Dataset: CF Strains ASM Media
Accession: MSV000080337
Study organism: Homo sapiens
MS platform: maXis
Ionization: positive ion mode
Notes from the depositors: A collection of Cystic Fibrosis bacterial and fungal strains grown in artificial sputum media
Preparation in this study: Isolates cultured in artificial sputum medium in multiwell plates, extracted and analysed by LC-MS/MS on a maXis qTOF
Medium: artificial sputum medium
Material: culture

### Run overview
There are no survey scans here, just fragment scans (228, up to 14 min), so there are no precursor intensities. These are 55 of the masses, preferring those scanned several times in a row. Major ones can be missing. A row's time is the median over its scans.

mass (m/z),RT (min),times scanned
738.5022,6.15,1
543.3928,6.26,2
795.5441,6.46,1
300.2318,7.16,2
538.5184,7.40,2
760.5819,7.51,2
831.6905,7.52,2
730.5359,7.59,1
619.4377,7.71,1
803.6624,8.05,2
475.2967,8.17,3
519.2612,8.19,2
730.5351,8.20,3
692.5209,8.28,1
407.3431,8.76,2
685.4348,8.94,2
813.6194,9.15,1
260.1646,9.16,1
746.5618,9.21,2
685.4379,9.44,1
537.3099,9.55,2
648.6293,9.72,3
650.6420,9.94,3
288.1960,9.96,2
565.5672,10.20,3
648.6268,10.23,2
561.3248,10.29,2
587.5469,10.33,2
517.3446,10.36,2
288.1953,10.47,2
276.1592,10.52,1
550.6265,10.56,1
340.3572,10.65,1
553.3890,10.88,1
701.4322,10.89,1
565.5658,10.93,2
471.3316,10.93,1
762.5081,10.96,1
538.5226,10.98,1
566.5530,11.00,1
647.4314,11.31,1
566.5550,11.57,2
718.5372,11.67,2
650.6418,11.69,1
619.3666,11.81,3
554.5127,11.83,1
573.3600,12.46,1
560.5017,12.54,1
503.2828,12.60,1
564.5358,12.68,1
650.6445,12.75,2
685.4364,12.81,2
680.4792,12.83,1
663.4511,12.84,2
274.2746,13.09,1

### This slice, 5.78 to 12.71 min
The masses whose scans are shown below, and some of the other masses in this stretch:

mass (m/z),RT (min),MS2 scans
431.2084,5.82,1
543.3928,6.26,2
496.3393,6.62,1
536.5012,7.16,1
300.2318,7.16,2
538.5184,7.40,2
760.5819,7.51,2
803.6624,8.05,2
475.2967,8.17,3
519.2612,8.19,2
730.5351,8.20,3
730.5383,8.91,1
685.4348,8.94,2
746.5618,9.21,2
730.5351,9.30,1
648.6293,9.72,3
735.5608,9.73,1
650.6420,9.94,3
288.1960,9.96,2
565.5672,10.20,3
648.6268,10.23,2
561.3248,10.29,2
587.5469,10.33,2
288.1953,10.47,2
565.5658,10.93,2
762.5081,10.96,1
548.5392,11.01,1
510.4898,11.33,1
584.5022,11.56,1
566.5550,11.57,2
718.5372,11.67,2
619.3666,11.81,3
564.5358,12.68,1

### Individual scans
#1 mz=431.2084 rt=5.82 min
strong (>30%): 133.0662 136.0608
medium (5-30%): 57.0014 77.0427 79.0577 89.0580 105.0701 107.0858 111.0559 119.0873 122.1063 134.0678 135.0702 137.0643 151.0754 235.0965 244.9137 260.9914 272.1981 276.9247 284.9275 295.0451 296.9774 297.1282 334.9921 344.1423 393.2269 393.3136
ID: Ion formula C24H31O7+; adduct and structure open. This scan alone may not settle the call.
Peak formulas, by exact mass: 105.0701 C8H9+; 107.0858 C8H11+; 133.0662 C9H9O+; 151.0754 C9H11O2+; 235.0965 C13H15O4+; 297.1282 C22H17O+

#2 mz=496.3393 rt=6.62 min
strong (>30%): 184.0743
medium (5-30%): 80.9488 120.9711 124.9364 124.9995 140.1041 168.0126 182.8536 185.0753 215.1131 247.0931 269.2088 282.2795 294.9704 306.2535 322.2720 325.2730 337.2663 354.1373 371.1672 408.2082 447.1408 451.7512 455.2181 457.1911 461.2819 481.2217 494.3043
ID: Ion formula C24H51NO7P+; adduct and structure open.
Peak formulas, by exact mass: 124.9995 C2H6O4P+; 247.0931 C7H20O7P+; 282.2795 C18H36NO+; 325.2730 C20H37O3+

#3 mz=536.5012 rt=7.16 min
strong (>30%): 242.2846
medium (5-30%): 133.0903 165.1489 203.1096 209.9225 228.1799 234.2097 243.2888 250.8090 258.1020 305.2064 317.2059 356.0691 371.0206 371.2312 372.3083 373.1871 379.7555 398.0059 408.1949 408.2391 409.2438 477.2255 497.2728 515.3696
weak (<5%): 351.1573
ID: Tentative composition C34H66NO3+. This scan alone may not settle the call.

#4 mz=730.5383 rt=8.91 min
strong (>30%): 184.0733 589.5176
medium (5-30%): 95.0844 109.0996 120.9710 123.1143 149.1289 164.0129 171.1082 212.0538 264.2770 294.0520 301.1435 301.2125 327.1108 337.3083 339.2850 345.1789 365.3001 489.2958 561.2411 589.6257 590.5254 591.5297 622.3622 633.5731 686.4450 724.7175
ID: Tentative composition C40H77NO8P+. Class: Glycerophospholipids.
Peak formulas, by exact mass: 95.0844 C7H11+; 184.0733 C5H15NO4P+; 212.0538 C9H10NO5+; 337.3083 C22H41O2+; 489.2958 C25H46O7P+; 589.5176 C38H69O4+; 590.5254 C34H73NO4P+

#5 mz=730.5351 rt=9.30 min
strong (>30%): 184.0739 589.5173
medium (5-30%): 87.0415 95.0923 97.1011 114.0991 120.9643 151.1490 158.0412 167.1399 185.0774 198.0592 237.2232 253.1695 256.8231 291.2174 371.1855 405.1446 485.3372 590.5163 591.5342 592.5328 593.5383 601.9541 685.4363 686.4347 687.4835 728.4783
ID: Tentative composition C40H77NO8P+.
Peak formulas, by exact mass: 97.1011 C7H13+; 151.1490 C11H19+; 184.0739 C5H15NO4P+; 237.2232 C16H29O+; 291.2174 C15H31O5+; 485.3372 C27H50O5P+; 589.5173 C38H69O4+; 590.5163 C37H68NO4+; 591.5342 C38H71O4+; 592.5328 C37H70NO4+

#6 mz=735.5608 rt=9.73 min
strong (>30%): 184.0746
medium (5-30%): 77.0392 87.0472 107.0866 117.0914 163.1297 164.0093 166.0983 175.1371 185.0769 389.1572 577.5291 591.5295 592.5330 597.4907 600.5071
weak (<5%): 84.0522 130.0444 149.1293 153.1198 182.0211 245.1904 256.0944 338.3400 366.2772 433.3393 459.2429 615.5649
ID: Fragments with one fitting formula: 107.0866 C8H11+, 77.0392 C6H5+.

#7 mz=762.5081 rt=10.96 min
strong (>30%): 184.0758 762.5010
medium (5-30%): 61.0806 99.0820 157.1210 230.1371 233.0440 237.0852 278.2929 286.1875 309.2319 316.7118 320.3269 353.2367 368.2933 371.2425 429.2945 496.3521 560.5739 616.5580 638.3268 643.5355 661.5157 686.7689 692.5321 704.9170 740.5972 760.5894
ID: Tentative composition C43H73NO8P+.

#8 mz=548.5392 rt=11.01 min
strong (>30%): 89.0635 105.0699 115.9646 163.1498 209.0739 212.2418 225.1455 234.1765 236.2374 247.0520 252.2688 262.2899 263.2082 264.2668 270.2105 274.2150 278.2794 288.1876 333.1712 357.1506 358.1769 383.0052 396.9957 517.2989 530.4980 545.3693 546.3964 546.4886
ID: [M+H-H2O]+ of Cer 36:1;O2, C36H71NO3 (rule-based lipid annotation).
Peak formulas, by exact mass: 105.0699 C8H9+; 236.2374 C16H30N+; 252.2688 C17H34N+; 264.2668 C18H34N+

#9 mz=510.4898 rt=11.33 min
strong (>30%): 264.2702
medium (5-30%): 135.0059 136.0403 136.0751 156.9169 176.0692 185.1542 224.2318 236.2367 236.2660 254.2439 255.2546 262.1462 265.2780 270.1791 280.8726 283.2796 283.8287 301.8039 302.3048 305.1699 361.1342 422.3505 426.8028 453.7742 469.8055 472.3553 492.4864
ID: Tentatively the lipid Cer 32:1;O2 (C32H63NO3, [M+H]+). Much of the strong signal is not assigned to this ion.

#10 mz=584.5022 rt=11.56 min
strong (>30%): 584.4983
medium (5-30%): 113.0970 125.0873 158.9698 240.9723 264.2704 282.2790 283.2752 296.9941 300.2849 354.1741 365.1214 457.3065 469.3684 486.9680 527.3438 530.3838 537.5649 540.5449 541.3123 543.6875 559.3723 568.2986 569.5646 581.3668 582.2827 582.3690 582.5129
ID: Tentative composition C36H67NNaO3+. This ion alone may not settle the call.

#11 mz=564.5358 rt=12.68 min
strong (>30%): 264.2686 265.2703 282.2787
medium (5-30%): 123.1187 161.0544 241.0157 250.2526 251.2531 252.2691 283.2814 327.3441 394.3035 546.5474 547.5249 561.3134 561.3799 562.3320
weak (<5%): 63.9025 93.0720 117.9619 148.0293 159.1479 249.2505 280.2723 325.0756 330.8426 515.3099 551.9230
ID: [M+H]+ of Cer 18:1;O2/18:1, C36H69NO3 (rule-based lipid annotation).
Peak formulas, by exact mass: 250.2526 C17H32N+; 252.2691 C17H34N+; 264.2686 C18H34N+; 282.2787 C18H36NO+

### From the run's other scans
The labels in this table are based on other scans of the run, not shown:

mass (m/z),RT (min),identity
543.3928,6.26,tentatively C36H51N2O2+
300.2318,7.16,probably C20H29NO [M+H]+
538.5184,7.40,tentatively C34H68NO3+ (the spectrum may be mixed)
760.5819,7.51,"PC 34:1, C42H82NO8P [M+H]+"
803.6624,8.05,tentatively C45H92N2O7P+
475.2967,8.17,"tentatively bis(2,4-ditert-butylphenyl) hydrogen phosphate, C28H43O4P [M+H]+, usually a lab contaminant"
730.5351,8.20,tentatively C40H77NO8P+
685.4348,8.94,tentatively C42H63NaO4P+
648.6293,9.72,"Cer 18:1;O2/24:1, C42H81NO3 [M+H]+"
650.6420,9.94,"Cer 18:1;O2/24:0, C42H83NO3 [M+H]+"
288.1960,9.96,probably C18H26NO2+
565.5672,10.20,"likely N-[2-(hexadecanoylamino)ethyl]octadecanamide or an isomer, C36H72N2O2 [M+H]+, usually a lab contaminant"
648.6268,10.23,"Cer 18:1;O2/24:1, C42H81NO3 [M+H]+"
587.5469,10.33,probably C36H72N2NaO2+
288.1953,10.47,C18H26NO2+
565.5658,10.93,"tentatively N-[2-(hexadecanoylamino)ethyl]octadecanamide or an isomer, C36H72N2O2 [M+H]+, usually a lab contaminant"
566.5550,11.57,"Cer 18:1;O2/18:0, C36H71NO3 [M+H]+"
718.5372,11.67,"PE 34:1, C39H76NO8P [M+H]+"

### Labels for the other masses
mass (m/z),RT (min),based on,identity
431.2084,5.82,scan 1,probably C24H31O7+
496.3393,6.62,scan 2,C24H51NO7P+
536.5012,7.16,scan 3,tentatively C34H66NO3+
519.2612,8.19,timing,"probably [M+2Na-H]+ of the molecule that gives 475.2967 (C28H43O4P), usually a lab contaminant"
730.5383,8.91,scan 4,tentatively C40H77NO8P+
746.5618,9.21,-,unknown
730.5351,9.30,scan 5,tentatively C40H77NO8P+
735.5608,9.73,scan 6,unknown
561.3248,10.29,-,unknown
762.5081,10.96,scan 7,tentatively C43H73NO8P+
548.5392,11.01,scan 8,"Cer 36:1;O2, C36H71NO3 [M+H-H2O]+"
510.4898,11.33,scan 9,"tentatively Cer 32:1;O2, C32H63NO3 [M+H]+ (the spectrum may be mixed)"
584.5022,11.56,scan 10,tentatively C36H67NNaO3+
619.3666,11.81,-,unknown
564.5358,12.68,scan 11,"Cer 18:1;O2/18:1, C36H69NO3 [M+H]+"

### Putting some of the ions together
- At 8.17 min, 2 masses probably come from one molecule, tentatively bis(2,4-ditert-butylphenyl) hydrogen phosphate (C28H43O4P), usually a lab contaminant: 475.2967 [M+H]+ and 519.2612 [M+2Na-H]+.